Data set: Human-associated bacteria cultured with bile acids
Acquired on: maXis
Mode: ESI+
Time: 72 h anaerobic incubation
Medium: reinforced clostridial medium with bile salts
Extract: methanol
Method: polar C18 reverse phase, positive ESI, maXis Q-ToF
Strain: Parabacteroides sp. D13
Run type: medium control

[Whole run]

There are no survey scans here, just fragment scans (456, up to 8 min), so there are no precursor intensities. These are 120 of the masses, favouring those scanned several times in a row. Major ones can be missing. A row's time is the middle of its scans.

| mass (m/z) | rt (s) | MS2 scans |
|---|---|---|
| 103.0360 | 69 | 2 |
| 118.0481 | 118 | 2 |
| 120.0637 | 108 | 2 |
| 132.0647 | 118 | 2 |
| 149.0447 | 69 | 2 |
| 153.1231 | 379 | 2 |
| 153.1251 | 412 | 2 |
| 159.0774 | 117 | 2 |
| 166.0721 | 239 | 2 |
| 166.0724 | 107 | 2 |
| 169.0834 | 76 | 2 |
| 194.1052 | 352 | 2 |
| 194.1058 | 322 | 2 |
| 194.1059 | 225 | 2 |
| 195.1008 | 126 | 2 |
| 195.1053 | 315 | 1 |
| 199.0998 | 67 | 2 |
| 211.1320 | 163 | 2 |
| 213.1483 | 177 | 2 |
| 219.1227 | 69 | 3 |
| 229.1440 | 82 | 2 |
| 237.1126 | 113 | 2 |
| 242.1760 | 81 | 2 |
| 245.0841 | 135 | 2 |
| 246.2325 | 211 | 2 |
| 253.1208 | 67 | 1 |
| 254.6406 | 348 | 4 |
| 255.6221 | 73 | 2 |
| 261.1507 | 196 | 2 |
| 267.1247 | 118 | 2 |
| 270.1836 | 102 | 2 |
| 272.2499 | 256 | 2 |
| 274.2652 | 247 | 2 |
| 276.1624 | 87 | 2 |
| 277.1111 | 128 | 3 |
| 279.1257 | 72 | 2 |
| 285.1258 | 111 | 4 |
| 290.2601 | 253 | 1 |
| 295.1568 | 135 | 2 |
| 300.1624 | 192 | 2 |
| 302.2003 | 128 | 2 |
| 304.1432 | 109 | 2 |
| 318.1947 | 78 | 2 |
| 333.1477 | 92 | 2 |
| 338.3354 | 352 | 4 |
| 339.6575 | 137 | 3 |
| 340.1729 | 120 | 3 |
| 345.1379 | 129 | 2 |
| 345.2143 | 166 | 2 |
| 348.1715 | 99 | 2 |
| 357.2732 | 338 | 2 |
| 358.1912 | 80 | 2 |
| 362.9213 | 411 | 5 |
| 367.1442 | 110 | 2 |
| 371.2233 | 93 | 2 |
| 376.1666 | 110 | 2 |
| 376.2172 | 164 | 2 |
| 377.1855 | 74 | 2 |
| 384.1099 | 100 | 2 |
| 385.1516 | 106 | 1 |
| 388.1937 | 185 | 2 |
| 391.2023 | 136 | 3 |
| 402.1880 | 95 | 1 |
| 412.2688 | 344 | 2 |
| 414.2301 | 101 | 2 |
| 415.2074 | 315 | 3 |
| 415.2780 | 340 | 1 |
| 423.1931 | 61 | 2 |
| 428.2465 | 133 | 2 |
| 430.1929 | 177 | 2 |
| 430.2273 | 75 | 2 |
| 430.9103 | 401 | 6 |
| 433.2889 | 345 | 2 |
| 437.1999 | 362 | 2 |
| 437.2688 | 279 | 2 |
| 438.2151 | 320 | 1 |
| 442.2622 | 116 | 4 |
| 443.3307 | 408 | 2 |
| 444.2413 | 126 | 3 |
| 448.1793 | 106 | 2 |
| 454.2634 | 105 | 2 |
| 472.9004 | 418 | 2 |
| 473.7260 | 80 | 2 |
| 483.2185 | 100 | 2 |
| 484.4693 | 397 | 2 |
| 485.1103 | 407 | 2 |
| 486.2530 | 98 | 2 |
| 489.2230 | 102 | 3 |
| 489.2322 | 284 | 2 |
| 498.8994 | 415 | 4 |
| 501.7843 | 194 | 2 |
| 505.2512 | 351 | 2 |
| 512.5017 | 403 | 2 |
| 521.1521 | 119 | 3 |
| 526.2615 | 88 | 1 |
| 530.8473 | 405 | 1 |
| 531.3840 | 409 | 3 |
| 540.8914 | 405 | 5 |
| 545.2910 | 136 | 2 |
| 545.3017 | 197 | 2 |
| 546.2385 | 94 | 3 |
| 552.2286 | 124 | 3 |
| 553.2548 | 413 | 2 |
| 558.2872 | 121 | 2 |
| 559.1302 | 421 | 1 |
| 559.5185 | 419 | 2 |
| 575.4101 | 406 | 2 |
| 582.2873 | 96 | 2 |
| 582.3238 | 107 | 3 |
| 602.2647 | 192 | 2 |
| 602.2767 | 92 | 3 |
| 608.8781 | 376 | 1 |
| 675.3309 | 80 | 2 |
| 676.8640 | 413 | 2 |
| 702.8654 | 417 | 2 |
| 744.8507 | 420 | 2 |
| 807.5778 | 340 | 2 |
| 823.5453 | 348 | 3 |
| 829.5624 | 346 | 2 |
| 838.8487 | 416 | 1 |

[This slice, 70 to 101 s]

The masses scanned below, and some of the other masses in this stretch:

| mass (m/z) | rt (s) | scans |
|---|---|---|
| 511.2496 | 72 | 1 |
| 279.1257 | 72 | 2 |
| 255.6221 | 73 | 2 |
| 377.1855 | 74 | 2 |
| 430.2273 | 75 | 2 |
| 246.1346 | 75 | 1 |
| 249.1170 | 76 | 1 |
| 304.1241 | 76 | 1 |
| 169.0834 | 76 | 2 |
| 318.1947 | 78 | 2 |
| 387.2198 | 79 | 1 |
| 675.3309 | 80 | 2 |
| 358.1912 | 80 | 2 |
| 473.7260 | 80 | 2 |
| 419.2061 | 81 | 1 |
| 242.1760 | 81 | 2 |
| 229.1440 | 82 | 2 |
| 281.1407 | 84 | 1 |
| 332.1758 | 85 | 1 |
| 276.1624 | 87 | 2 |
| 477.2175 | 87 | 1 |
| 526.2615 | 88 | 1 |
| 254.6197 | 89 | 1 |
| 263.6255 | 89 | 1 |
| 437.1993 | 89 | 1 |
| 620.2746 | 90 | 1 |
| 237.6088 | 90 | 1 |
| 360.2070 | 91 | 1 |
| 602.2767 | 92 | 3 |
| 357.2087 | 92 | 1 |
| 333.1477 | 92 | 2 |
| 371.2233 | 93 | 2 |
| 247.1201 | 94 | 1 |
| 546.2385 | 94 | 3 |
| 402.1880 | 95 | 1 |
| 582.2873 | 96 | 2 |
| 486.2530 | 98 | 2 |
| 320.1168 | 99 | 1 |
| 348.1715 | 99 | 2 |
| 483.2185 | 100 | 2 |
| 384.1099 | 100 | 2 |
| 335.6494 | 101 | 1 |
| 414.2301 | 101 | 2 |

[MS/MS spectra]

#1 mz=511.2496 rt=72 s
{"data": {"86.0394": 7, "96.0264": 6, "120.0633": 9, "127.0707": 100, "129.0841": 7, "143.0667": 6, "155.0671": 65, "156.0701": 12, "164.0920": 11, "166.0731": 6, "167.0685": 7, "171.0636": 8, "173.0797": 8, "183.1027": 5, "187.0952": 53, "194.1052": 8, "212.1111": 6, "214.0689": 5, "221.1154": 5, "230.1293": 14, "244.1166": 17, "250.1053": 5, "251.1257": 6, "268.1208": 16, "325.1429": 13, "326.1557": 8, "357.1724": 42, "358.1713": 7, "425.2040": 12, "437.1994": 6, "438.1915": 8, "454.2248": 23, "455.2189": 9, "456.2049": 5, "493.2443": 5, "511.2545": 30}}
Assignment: Likely formula C22H34N6O8 ([M+H]+, ion C22H35N6O8+). A better scan would help confirm this. (p = 0.80).
Possible structures for C22H34N6O8 [M+H]+ (probability): CC(NC(=O)C1CCCN1C(=O)CNC(=O)C1CC(O)CN1C(=O)C1CCCN1C(=O)CN)C(=O)O 32%; something else 68%
Peaks: 164.0920 C6H14NO4+; 166.0731 C6H8N5O+; 221.1154 C9H13N6O+; 230.1293 C13H16N3O+; 251.1257 C10H15N6O2+; 326.1557 C11H24N3O8+; 357.1724 C10H25N6O8+; 358.1713 C14H24N5O6+; 425.2040 C19H29N4O7+ (loss of C3H6N2O); 511.2545 C22H35N6O8+ precursor

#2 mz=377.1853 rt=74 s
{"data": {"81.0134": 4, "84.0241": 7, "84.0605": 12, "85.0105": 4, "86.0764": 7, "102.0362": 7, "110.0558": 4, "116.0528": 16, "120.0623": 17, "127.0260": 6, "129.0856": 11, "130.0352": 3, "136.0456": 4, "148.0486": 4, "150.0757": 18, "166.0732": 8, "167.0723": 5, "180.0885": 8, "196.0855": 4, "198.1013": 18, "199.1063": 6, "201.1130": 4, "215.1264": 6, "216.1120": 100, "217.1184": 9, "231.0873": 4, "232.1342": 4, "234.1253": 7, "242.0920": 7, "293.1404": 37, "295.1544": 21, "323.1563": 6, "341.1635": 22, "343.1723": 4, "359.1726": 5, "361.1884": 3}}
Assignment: Neutral losses: 2 H2O to 341.1635. Ranked ion formulas (unconfirmed): C15H29N4O5S+ 0.16.

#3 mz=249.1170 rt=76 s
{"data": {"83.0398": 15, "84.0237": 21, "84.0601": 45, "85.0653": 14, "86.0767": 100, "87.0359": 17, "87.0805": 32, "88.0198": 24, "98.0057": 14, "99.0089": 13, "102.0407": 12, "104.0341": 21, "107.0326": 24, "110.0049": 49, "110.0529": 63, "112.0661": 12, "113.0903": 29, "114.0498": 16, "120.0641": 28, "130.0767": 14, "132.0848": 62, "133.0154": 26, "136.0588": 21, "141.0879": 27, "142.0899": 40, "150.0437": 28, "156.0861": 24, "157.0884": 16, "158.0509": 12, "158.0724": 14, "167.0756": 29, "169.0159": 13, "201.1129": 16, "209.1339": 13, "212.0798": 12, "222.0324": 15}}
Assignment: Neutral losses: CH4S to 201.1129.

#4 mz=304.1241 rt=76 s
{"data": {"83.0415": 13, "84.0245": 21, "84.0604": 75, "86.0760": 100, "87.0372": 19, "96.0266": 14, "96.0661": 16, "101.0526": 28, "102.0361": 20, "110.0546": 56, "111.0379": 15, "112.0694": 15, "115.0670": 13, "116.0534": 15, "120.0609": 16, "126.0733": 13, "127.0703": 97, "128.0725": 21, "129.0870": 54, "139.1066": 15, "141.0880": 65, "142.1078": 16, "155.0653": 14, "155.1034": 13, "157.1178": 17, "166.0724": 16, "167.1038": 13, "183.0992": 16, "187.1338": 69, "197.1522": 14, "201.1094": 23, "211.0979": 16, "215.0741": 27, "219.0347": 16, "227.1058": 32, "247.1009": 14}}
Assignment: By mass alone: 142.1078 C5H12N5+.

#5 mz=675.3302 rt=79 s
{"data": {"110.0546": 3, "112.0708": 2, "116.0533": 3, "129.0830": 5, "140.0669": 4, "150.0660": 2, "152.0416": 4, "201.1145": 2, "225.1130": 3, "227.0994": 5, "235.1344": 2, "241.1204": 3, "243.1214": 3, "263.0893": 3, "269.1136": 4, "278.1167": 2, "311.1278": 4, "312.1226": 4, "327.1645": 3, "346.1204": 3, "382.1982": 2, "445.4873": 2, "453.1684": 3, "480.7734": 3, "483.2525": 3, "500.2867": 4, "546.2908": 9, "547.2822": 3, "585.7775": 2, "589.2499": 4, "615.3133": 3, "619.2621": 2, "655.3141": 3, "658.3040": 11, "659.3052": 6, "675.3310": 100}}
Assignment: Likely formula C27H46N8O12 ([M+H]+, ion C27H47N8O12+). A better scan would help confirm this. (p = 0.79).
Possible structures for C27H46N8O12 [M+H]+ (probability): CC(C)CC(NC(=O)C(CCC(=O)O)NC(=O)C(N)CCCN=C(N)N)C(=O)NC(CCC(=O)O)C(=O)NC(CCC(=O)O)C(=O)O 12%; CCC(C)C(NC(=O)C(CCC(=O)O)NC(=O)C(N)CCCNC(=N)N)C(=O)NC(CCC(=O)O)C(=O)NC(CCC(=O)O)C(=O)O (in silico) 3%; something else 85%
Peaks: 150.0660 C7H8N3O+; 235.1344 C17H17N+•; 241.1204 C12H13N6+; 263.0893 C10H11N6O3+; 278.1167 C18H16NO2+; 382.1982 C18H28N3O6+; 453.1684 C13H25N8O10+; 547.2822 C21H39N8O9+; 615.3133 C25H43N8O10+ (loss of C2H4O2); 658.3040 C27H44N7O12+ (loss of NH3); 675.3310 C27H47N8O12+ precursor

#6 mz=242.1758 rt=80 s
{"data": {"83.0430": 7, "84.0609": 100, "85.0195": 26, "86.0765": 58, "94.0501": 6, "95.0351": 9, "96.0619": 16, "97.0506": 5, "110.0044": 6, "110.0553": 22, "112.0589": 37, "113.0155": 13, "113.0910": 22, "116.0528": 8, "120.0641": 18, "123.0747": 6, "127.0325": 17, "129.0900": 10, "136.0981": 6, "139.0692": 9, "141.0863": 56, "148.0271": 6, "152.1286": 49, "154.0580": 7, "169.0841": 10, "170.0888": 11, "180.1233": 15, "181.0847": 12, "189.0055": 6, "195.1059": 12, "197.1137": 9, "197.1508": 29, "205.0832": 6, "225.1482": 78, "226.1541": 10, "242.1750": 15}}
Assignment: Tentative composition C13H24NO3+. Some main peaks are unassigned, so the spectrum may be mixed.

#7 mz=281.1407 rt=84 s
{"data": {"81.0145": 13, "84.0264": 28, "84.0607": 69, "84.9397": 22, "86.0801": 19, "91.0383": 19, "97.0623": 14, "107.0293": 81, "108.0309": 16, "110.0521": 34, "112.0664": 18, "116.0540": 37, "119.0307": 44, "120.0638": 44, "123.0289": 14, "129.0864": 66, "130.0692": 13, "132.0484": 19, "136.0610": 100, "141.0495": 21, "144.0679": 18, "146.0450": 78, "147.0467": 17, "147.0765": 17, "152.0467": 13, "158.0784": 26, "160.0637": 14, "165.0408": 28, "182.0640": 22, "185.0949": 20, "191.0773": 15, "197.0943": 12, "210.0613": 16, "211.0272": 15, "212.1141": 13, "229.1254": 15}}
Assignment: By mass alone: 91.0383 C3H7O3+.

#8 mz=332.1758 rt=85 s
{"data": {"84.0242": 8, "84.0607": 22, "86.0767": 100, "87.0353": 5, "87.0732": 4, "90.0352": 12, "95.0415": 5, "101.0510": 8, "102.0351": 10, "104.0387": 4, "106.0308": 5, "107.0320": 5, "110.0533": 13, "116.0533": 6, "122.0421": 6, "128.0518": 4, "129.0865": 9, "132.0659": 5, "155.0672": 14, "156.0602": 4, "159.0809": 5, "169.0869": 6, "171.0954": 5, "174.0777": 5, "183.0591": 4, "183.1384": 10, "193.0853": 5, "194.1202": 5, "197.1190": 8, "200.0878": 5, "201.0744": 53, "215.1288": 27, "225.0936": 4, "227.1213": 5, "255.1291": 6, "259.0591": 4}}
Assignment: By mass alone: 169.0869 C9H13O3+, 132.0659 C5H10NO3+.

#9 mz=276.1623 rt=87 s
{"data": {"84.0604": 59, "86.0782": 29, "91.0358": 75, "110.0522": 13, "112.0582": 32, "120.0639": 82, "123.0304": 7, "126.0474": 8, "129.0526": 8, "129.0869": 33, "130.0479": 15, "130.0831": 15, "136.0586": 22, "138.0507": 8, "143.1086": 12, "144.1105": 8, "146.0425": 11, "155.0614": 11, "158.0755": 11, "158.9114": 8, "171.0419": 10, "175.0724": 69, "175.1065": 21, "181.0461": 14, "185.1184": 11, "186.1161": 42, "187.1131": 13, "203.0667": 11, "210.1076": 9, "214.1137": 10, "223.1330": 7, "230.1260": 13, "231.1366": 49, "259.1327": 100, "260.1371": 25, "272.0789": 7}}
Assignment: No annotation.

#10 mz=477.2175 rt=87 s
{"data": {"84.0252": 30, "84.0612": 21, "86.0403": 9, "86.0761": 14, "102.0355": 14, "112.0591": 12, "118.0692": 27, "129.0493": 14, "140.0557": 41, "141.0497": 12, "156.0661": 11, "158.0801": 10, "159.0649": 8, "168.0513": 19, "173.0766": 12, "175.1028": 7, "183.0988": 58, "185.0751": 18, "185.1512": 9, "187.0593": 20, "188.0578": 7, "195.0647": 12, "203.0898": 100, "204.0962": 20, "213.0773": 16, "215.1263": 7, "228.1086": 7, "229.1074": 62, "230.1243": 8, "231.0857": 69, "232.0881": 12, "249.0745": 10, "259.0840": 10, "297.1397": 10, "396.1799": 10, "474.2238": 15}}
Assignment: Likely formula C19H32N4O10 ([M+H]+, ion C19H33N4O10+). A better scan would help confirm this. (p = 0.81).
Peaks: 140.0557 C3H10NO5+; 141.0497 C2H9N2O5+; 156.0661 C7H10NO3+; 159.0649 C7H11O4+; 187.0593 C8H11O5+; 195.0647 C10H11O4+; 213.0773 C11H9N4O+; 228.1086 C7H18NO7+; 231.0857 C10H15O6+; 297.1397 C9H21N4O7+

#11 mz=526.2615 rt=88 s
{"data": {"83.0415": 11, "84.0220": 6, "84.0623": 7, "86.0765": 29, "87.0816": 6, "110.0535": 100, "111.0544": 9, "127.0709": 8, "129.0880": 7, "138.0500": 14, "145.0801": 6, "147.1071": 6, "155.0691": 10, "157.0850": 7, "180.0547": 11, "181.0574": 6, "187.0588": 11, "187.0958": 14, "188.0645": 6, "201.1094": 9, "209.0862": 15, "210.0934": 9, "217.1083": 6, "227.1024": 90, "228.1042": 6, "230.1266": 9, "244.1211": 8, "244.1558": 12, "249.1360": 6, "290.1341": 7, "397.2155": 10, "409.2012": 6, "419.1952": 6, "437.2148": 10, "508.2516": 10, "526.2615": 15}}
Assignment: Composition C22H36N7O8+; not identified further. (p = 0.93). Class: Polypeptides. A better scan would help confirm this.
Peaks: 157.0850 C8H13O3+; 180.0547 C11H6N3+; 187.0588 C6H9N3O4+•; 187.0958 C9H15O4+; 201.1094 C6H13N6O2+; 227.1024 C10H15N2O4+; 244.1558 C13H18N5+; 290.1341 C11H20N3O6+; 437.2148 C19H29N6O6+ (loss of C3H7NO2); 508.2516 C22H34N7O7+ (loss of H2O); 526.2615 C22H36N7O8+ precursor

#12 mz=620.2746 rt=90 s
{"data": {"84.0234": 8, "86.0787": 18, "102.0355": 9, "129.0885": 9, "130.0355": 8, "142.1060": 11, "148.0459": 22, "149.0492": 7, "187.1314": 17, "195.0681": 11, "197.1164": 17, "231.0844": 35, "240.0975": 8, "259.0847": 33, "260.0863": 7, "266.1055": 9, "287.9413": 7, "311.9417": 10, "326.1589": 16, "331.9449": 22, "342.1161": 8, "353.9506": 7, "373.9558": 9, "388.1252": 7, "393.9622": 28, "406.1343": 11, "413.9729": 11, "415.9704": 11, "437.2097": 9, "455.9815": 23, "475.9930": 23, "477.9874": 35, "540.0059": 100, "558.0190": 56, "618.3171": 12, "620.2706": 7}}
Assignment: Composition C25H42N5O13+; not identified further. A better scan would help confirm this. Some main peaks are unassigned, so the spectrum may be mixed.

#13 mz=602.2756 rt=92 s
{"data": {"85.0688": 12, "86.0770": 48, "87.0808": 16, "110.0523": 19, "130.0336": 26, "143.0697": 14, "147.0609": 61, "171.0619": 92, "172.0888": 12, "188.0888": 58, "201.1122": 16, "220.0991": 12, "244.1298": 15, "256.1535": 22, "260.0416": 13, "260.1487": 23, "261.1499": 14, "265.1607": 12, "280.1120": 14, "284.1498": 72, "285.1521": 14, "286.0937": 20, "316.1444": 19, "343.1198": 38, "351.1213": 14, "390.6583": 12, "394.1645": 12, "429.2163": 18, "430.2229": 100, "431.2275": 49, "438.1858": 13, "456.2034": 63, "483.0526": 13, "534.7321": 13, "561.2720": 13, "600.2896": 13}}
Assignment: Likely formula C24H39N7O11 ([M+H]+, ion C24H40N7O11+). A better scan would help confirm this. (p = 0.74).
Peaks: 143.0697 C7H11O3+; 172.0888 C12H12O+•; 201.1122 C10H17O4+; 220.0991 C15H12N2+•; 256.1535 C13H22NO4+; 260.1487 C12H22NO5+; 261.1499 C16H21O3+; 265.1607 C8H21N6O4+; 343.1198 C8H19N6O9+; 430.2229 C13H32N7O9+; 456.2034 C14H30N7O10+; 561.2720 C22H39N7O10+•

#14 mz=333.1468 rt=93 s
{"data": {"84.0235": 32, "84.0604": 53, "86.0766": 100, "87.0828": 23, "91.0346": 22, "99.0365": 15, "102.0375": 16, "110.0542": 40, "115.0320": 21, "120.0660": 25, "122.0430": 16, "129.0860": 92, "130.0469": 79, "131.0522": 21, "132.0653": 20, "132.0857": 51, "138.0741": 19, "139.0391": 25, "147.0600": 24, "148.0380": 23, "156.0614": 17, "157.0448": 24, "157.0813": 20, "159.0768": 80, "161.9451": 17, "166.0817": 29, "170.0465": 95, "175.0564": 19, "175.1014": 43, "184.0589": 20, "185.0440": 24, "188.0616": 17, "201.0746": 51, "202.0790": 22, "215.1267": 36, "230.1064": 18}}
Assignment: By mass alone: 139.0391 C7H7O3+, 132.0653 C5H10NO3+, 120.0660 C4H10NO3+.

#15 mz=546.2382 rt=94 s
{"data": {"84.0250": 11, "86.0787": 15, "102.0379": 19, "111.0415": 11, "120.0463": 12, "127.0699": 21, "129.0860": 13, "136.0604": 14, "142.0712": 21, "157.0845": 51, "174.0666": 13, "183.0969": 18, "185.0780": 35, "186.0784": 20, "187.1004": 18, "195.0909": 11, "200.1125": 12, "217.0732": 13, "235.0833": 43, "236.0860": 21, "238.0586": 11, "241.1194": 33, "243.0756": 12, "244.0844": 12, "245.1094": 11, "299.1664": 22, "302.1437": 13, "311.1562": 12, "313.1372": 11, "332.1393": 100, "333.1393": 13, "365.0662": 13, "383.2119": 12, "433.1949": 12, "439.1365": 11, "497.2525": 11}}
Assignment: Tentative composition C22H36N5O11+. A better scan would help confirm this. (p = 0.73).
Peaks: 136.0604 C4H10NO4+; 174.0666 C9H8N3O+; 183.0969 C5H15N2O5+; 195.0909 C13H11N2+; 235.0833 C10H11N4O3+; 238.0586 C10H10N2O5+•; 241.1194 C11H17N2O4+; 243.0756 C13H11N2O3+; 244.0844 C13H12N2O3+•; 245.1094 C5H17N4O7+; 302.1437 C10H24NO9+; 311.1562 C10H23N4O7+; 332.1393 C8H22N5O9+; 383.2119 C14H31N4O8+; 439.1365 C19H23N2O10+

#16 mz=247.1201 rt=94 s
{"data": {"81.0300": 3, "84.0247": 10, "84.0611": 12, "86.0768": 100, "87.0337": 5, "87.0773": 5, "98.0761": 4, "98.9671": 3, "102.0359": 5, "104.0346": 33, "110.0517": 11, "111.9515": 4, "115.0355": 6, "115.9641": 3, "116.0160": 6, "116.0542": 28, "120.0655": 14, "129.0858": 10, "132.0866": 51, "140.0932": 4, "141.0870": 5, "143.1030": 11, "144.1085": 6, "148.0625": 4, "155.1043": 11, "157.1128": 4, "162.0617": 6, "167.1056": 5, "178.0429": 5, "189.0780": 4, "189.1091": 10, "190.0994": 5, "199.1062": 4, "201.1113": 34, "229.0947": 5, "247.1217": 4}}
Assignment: No annotation.

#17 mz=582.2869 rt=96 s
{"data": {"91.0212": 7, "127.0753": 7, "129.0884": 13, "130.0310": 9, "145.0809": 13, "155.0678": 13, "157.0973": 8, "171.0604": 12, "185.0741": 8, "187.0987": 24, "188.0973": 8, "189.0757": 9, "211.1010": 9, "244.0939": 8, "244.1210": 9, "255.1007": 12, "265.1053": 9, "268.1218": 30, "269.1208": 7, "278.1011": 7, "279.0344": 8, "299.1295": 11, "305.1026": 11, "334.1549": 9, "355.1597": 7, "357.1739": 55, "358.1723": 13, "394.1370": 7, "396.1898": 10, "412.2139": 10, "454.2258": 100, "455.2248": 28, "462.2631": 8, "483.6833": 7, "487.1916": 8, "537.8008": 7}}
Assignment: Tentative composition C25H40N7O9+. A better scan would help confirm this. (p = 0.67).
Possible structures for C25H39N7O9 [M+H]+ (probability): CC(N)C(=O)NCC(=O)N1CCCC1C(=O)N1CC(O)CC1C(=O)NCC(=O)N1CCCC1C(=O)NC(C)C(=O)O (in silico) 10%; something else 90%
Peaks: 127.0753 C7H11O2+; 157.0973 C7H13N2O2+; 171.0604 C3H11N2O6+; 187.0987 C10H11N4+; 189.0757 C8H13O5+; 255.1007 C16H15O3+; 265.1053 C10H13N6O3+; 268.1218 C16H16N2O2+•; 269.1208 C6H17N6O6+; 334.1549 C8H24N5O9+; 357.1739 C10H25N6O8+; 358.1723 C14H24N5O6+; 454.2258 C15H32N7O9+; 487.1916 C22H27N6O7+

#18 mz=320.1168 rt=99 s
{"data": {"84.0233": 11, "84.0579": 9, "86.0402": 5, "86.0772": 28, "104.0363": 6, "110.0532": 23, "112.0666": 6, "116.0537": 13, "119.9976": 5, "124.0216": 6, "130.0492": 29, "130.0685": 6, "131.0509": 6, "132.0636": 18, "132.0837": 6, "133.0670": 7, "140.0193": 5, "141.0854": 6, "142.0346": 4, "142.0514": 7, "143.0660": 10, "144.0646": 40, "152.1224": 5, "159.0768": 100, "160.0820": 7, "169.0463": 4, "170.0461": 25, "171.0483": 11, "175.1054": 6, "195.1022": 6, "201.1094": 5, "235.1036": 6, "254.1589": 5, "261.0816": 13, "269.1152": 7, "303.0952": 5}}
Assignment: By mass alone: 144.0646 C6H10NO3+, 130.0492 C5H8NO3+.

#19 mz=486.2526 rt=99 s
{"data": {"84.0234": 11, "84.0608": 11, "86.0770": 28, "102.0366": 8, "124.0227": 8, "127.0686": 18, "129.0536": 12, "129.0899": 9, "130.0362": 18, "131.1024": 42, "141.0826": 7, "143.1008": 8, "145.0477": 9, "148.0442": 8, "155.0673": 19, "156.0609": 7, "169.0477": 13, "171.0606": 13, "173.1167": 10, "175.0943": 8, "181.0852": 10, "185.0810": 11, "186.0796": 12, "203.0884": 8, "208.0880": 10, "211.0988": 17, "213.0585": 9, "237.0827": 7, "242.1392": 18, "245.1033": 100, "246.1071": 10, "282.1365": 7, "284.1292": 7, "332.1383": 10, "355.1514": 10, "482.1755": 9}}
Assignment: Tentative composition C21H36N5O8+. A better scan would help confirm this. (p = 0.68).
Peaks: 169.0477 C6H7N3O3+•; 171.0606 C3H11N2O6+; 173.1167 C9H17O3+; 181.0852 C10H13O3+; 185.0810 C9H13O4+; 186.0796 C11H10N2O+•; 237.0827 C6H13N4O6+; 355.1514 C16H23N2O7+

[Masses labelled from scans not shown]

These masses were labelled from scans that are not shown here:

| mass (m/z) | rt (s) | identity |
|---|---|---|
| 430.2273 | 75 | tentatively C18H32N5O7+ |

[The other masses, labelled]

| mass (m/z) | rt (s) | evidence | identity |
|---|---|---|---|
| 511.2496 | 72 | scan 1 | probably C22H34N6O8 [M+H]+ |
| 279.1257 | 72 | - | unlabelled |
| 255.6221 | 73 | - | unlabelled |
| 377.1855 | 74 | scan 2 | unlabelled |
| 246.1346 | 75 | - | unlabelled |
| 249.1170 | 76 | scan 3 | unlabelled |
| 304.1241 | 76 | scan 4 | unlabelled |
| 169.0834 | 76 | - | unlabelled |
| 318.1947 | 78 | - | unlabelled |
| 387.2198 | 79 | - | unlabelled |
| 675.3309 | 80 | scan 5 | probably C27H46N8O12 [M+H]+ |
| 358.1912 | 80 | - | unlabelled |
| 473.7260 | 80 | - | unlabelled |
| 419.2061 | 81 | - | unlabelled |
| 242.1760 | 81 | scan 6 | tentatively C13H24NO3+ (the spectrum may be mixed) |
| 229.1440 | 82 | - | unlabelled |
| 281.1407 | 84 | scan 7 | unlabelled |
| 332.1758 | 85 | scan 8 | unlabelled |
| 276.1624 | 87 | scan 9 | unlabelled |
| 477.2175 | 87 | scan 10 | probably C19H32N4O10 [M+H]+ |
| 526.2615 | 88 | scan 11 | probably C22H36N7O8+ |
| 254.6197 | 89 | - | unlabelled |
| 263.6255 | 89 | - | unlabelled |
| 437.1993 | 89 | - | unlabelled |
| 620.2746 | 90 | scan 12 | probably C25H42N5O13+ (the spectrum may be mixed) |
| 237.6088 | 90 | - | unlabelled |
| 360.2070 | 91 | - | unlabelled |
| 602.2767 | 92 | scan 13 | probably C24H39N7O11 [M+H]+ |
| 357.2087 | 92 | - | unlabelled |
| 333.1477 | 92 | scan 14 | unlabelled |
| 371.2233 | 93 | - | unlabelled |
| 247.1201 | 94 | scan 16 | unlabelled |
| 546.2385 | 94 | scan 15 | tentatively C22H36N5O11+ |
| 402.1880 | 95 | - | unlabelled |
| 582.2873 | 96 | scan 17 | tentatively C25H40N7O9+ |
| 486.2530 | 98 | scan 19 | tentatively C21H36N5O8+ |
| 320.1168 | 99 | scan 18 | unlabelled |
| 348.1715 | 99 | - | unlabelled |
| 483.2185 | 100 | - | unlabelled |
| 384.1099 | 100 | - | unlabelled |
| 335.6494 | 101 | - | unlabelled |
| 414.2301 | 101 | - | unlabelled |